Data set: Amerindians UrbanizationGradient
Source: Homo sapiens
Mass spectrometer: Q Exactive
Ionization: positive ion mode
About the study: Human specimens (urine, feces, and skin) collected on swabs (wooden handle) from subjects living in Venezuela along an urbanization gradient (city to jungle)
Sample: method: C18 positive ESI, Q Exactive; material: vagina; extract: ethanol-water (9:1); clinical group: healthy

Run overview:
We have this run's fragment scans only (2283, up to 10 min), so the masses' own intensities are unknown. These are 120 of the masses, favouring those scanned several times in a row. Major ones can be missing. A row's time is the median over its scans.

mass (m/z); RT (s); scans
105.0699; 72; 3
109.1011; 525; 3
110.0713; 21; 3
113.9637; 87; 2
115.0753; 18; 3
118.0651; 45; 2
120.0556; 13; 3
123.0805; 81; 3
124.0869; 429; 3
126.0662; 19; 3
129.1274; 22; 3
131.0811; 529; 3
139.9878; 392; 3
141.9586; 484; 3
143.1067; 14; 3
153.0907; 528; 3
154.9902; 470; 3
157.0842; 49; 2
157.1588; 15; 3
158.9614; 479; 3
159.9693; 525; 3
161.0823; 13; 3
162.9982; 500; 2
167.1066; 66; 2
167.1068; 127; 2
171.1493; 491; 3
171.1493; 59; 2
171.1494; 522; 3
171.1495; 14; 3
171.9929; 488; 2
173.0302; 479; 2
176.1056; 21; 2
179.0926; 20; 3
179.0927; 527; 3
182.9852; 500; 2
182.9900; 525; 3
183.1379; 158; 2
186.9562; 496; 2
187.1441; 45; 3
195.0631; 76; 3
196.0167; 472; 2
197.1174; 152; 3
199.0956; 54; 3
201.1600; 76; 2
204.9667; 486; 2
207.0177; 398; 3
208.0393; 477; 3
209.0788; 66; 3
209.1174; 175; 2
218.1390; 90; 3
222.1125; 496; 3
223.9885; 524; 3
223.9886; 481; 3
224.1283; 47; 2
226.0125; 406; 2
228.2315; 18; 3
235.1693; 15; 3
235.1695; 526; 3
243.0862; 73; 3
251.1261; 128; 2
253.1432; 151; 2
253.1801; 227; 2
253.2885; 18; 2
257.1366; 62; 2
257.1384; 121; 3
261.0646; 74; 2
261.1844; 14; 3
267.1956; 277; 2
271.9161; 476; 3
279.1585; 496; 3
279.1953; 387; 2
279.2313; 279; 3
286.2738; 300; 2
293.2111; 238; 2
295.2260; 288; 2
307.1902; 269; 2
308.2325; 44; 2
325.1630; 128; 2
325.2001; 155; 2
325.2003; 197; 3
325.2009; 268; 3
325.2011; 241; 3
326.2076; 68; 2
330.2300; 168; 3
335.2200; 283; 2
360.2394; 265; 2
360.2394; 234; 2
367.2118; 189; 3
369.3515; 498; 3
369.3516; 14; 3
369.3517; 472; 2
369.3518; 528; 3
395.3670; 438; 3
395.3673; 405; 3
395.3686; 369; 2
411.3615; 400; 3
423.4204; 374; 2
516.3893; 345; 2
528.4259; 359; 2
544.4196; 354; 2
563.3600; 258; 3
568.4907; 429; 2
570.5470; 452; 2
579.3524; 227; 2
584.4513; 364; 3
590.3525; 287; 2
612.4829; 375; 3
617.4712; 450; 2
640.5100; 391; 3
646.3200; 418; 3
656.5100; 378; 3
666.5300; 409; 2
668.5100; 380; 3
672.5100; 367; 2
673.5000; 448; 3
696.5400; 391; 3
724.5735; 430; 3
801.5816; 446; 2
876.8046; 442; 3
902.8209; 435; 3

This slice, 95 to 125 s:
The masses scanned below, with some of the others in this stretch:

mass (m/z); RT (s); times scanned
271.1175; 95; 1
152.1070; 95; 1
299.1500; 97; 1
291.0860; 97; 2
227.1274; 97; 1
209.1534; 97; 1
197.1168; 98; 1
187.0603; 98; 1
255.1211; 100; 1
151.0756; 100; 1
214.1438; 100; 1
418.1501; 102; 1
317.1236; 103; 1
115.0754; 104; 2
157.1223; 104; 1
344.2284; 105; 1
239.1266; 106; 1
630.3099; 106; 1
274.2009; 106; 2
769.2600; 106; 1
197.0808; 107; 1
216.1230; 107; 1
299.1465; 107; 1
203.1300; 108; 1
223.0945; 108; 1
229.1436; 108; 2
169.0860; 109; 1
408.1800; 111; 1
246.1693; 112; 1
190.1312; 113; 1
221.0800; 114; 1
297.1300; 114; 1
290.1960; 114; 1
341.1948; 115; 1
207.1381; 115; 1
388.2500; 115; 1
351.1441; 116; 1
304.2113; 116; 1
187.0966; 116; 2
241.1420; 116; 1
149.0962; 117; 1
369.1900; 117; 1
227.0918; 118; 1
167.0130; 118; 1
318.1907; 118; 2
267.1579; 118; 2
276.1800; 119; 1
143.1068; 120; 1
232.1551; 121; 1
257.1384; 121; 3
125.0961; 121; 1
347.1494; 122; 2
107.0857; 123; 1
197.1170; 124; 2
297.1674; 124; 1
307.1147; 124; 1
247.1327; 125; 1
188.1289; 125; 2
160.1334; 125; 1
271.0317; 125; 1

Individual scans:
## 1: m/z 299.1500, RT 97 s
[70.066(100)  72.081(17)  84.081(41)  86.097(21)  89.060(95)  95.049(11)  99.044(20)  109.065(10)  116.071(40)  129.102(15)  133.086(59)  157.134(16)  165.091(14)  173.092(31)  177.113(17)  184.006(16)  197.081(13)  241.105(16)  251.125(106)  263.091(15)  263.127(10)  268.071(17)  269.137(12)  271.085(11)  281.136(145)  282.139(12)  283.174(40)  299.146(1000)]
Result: Fragments with one fitting formula: 116.071 C5H10NO2+, 89.060 C4H9O2+, 86.097 C5H12N+, 84.081 C5H10N+, 70.066 C4H8N+.

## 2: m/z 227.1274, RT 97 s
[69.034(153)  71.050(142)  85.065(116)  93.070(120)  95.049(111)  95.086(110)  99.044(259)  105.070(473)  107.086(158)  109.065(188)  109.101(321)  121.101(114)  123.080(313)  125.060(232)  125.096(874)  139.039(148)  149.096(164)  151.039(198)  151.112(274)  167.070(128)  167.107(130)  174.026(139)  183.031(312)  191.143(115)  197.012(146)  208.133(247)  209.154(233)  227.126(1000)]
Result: Ranked ion formulas (unconfirmed): C12H19O4+ 0.85. If right, neutral C12H18O4, [M+H]+. Neutral losses: C2H4O2 to 167.107, C5H8O4 to 95.086. Fragments with one fitting formula: 151.112 C10H15O+, 125.060 C7H9O2+, 109.101 C8H13+, 105.070 C8H9+, 99.044 C5H7O2+.

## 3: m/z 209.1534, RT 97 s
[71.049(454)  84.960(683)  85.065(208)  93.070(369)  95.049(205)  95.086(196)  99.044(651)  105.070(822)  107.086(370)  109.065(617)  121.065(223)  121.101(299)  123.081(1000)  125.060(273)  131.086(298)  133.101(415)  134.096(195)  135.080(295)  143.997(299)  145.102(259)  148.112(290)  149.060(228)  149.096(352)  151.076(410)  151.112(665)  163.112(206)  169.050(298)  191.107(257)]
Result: Assigned ions: 151.112 C10H15O+, 105.070 C8H9+. Ion C13H21O2+, likely [M+H]+ of C13H20O2; structure open. Confidence 0.81.

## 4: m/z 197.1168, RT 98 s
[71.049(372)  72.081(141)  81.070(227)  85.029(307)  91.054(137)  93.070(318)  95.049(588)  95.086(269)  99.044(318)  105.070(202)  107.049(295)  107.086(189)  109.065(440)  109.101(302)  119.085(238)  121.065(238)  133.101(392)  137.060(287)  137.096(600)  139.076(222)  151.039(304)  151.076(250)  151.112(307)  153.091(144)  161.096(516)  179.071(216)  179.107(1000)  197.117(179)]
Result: Neutral losses: H2O to 179.107, 2 H2O to 161.096, CH2O2 to 151.112, C2H4O2 to 137.096. Fragments with one fitting formula: 137.096 C9H13O+, 109.065 C7H9O+, 95.049 C6H7O+, 93.070 C7H9+, 71.049 C4H7O+.

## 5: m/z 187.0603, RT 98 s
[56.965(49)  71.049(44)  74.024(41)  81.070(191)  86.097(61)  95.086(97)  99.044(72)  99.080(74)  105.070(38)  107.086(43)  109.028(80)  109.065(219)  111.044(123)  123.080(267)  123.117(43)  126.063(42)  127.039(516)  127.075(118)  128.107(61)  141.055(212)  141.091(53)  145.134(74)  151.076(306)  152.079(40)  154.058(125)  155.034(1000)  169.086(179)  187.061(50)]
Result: Assigned product ions: 155.034 C7H7O4+, 141.055 C7H9O3+, 127.039 C6H7O3+, 109.065 C7H9O+. Ion C8H11O5+, likely [M+H]+ of C8H10O5; structure open. Confidence 0.80.
Chance of each structure for C8H10O5 [M+H]+:
- 18% methyl 2-(3-methoxy-5-oxo-2H-furan-2-yl)acetate, COC(=O)CC1OC(=O)C=C1OC
- 82% not listed

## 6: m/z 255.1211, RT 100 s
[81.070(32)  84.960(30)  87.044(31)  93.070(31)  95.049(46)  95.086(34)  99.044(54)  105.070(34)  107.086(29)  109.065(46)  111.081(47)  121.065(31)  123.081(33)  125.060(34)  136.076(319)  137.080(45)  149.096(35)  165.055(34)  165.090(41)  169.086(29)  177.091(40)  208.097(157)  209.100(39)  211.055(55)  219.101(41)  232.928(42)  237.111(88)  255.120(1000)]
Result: Tentative composition C11H20NaO5+. A better scan would help confirm this.

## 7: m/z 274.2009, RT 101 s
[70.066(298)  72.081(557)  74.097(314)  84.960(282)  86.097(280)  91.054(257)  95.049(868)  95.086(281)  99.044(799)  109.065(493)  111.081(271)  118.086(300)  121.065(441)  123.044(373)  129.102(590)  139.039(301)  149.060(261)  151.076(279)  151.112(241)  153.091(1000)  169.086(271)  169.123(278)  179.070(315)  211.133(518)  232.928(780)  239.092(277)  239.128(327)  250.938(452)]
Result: Ion formula C14H28NO4+; adduct and structure open. A better scan would help confirm this. Confidence 0.93.

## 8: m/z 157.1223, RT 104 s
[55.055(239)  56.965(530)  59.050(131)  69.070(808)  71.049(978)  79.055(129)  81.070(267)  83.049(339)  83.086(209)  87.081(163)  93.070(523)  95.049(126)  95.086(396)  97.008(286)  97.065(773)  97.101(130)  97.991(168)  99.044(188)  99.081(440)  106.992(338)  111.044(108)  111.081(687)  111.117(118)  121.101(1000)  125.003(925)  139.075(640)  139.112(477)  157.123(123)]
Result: Fragments: 71.049 C4H7O+, 69.070 C5H9+. Ion C9H17O2+, likely [M+H]+ of C9H16O2; structure open. Confidence 0.94.

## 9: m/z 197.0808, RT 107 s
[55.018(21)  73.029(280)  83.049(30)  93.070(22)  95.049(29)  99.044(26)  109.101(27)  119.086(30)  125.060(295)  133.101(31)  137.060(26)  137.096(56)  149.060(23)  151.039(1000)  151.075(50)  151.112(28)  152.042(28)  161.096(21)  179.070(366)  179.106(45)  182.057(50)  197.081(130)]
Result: Ion formula C10H13O4+; adduct and structure open. Confidence 1.00. Class: Organooxygen compounds.

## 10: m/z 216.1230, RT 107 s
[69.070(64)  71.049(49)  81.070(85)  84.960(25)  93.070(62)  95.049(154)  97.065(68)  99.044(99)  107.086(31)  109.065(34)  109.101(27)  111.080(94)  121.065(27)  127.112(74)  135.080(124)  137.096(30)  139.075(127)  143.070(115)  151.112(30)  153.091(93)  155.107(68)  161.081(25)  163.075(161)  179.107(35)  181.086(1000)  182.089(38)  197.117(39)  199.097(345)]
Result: Assigned product ions: 199.097 C10H15O4+, 181.086 C10H13O3+, 163.075 C10H11O2+, 95.049 C6H7O+. Ion formula C10H18NO4+; adduct and structure open. Confidence 1.00.

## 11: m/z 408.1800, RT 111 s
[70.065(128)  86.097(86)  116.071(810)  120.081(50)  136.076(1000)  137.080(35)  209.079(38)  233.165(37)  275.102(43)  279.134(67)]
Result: Ranked ion formulas (unconfirmed): C16H30N3O7S+ 0.66. Under C16H30N3O7S+: peaks explained: 136.076 C8H10NO+, 116.071 C5H10NO2+.

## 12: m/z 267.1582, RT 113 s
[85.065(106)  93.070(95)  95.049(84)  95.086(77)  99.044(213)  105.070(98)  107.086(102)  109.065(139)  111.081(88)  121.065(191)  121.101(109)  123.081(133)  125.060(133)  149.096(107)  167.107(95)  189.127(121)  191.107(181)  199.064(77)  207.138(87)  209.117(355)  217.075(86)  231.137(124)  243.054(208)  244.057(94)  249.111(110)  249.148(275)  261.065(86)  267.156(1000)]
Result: Ion C15H23O4+, likely [M+H]+ of C15H22O4; structure open. Confidence 0.78.

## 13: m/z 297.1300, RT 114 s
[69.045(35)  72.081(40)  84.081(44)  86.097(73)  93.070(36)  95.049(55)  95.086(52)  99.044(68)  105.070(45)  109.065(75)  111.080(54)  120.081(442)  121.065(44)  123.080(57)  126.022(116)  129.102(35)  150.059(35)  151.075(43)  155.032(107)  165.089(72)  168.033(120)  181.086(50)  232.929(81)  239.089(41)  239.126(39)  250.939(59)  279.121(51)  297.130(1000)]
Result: Ranked ion formulas (unconfirmed): C11H17N6O4+ 0.44. Neutral losses: H2O to 279.121. Fragments with one fitting formula: 109.065 C7H9O+, 99.044 C5H7O2+, 95.086 C7H11+, 95.049 C6H7O+, 86.097 C5H12N+.

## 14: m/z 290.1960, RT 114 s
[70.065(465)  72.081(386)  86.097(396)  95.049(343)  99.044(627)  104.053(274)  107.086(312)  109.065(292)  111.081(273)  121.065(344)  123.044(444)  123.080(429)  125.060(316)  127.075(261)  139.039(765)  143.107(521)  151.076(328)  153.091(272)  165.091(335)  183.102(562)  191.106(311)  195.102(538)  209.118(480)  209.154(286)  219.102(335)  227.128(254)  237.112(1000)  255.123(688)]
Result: Ion C14H28NO5+, likely [M+H]+ of C14H27NO5; structure open. A better scan would help confirm this. Confidence 0.72.

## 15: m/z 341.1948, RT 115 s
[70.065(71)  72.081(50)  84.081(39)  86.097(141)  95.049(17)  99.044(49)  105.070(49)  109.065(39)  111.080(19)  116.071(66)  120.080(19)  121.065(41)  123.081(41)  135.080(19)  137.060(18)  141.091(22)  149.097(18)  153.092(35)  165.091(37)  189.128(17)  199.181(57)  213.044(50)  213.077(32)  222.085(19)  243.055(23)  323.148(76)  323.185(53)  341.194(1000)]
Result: Neutral losses: H2O to 323.185. Fragments with one fitting formula: 116.071 C5H10NO2+, 105.070 C8H9+, 86.097 C5H12N+, 72.081 C4H10N+, 70.065 C4H8N+.

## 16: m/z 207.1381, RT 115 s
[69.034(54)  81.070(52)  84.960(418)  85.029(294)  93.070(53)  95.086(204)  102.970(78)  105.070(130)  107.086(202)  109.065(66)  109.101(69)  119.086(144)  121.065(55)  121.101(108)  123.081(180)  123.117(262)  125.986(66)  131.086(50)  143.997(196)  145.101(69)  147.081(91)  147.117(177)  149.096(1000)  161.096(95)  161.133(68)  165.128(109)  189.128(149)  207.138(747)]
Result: Fragments: 149.096 C10H13O+, 123.117 C9H15+, 85.029 C4H5O2+. Ion C13H19O2+, likely [M+H]+ of C13H18O2; structure open. Confidence 0.86.

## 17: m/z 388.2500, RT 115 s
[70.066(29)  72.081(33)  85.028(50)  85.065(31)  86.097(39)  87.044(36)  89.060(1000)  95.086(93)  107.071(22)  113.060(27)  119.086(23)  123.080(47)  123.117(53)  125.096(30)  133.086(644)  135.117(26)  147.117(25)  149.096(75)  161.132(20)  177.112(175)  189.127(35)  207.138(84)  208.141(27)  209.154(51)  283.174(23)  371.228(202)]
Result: Fragments with one fitting formula: 149.096 C10H13O+, 123.117 C9H15+, 95.086 C7H11+, 89.060 C4H9O2+.

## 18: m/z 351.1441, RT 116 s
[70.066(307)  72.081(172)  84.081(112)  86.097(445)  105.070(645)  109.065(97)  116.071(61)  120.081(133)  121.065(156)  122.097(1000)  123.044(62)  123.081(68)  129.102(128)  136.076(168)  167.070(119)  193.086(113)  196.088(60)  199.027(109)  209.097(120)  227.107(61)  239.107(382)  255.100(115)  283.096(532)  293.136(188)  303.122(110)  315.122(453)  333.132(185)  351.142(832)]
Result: Fragments with one fitting formula: 122.097 C8H12N+, 105.070 C8H9+, 86.097 C5H12N+, 72.081 C4H10N+, 70.066 C4H8N+.

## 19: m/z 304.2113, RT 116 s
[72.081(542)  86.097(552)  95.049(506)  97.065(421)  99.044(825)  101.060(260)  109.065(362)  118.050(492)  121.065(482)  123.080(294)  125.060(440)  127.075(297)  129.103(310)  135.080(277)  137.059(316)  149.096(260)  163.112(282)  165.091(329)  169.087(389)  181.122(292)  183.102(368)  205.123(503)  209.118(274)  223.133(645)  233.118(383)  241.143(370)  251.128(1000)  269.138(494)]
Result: Tentative composition C15H30NO5+. A better scan would help confirm this. Confidence 0.77.

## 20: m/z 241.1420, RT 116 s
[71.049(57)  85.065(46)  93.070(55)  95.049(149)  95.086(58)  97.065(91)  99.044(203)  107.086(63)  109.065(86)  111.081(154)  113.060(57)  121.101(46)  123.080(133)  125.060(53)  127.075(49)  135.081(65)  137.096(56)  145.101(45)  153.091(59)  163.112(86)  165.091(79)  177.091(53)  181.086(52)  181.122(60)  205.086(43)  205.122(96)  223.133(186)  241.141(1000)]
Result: Fragments with one fitting formula: 163.112 C11H15O+, 111.081 C7H11O+, 99.044 C5H7O2+, 97.065 C6H9O+, 95.049 C6H7O+.

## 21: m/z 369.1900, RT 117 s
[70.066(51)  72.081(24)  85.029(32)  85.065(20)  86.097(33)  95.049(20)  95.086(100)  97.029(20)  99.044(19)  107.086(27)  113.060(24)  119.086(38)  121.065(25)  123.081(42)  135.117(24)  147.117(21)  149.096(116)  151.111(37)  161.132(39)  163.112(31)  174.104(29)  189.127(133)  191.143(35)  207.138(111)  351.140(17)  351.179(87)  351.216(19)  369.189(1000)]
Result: Ranked ion formulas (unconfirmed): C13H30N4O6P+ 0.48. Neutral losses: H2O to 351.179, C6H10O5 to 207.138, C6H12O6 to 189.127. Fragments with one fitting formula: 161.132 C12H17+, 149.096 C10H13O+, 119.086 C9H11+, 95.086 C7H11+, 70.066 C4H8N+.

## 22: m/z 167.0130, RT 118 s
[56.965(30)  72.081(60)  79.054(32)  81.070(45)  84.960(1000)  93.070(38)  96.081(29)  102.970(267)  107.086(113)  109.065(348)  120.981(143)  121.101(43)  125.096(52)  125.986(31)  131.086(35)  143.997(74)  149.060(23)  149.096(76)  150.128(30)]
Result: Reads as calcium adduct ion (CaC5H7N2O2+). Confidence 0.54.

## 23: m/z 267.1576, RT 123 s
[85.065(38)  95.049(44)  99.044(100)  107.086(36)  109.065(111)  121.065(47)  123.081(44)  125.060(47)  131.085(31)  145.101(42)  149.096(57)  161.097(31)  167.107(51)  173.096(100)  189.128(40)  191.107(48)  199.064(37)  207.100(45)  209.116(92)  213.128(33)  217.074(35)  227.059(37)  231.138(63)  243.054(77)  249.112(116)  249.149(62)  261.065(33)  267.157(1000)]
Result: Fragments with one fitting formula: 149.096 C10H13O+, 125.060 C7H9O2+, 121.065 C8H9O+, 109.065 C7H9O+, 99.044 C5H7O2+.

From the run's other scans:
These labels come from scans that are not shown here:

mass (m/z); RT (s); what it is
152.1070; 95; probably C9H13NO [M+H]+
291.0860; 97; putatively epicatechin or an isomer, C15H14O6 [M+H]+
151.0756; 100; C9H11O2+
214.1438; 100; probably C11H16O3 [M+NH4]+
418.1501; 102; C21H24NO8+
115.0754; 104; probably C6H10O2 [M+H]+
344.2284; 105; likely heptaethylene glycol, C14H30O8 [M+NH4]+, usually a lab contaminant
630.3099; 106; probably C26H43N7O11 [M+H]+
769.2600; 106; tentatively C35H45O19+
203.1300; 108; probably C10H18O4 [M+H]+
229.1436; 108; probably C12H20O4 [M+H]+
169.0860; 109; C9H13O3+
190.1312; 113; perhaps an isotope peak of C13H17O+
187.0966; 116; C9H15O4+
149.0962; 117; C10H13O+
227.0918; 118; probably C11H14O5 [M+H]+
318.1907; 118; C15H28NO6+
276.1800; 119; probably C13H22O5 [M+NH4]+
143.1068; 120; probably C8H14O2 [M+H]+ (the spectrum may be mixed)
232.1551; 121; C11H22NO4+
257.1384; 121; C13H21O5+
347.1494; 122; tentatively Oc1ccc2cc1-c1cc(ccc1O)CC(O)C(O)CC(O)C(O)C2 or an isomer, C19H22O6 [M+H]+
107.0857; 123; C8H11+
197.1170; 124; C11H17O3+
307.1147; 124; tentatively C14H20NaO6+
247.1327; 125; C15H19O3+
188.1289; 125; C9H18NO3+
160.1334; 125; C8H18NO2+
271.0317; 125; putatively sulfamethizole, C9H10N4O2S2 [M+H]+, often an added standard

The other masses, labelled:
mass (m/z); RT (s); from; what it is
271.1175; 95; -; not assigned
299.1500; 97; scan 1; not assigned
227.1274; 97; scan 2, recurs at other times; not assigned (perhaps background, or a peak's tail)
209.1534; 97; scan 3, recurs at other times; probably C13H20O2 [M+H]+ (perhaps background, or a peak's tail)
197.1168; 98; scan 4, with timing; probably [M+H]+ of the molecule that gives 214.1438 (C11H16O3)
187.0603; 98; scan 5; probably C8H10O5 [M+H]+
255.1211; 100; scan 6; tentatively C11H20NaO5+
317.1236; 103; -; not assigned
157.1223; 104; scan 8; probably C9H16O2 [M+H]+
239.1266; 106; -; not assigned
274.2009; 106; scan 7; probably C14H28NO4+
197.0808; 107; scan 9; C10H13O4+
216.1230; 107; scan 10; C10H18NO4+
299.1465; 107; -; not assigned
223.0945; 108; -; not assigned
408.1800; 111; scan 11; not assigned
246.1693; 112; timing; probably [M+NH4]+ of the molecule that gives 229.1436 (C12H20O4)
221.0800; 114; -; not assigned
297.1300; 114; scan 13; not assigned
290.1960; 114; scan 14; probably C14H27NO5 [M+H]+
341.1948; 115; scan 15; not assigned
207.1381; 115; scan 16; probably C13H18O2 [M+H]+
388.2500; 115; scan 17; not assigned
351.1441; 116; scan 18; not assigned
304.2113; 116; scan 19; tentatively C15H30NO5+
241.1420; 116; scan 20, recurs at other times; not assigned (perhaps background, or a peak's tail)
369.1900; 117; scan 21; not assigned
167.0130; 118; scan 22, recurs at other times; probably a calcium adduct ion (perhaps background, or a peak's tail)
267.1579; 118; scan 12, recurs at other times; probably C15H22O4 [M+H]+ (perhaps background, or a peak's tail)
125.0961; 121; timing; probably [M+H-H2O]+ of the molecule that gives 143.1068 (C8H14O2)
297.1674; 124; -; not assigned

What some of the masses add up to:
- At 100 s, 2 masses probably come from one molecule, C11H16O3: 214.1438 [M+NH4]+ and 197.1168 [M+H]+.
- At 108 s, 2 masses probably come from one molecule, C12H20O4: 229.1436 [M+H]+ and 246.1693 [M+NH4]+.
- At 120 s, 2 masses probably come from one molecule, C8H14O2: 143.1068 [M+H]+ and 125.0961 [M+H-H2O]+.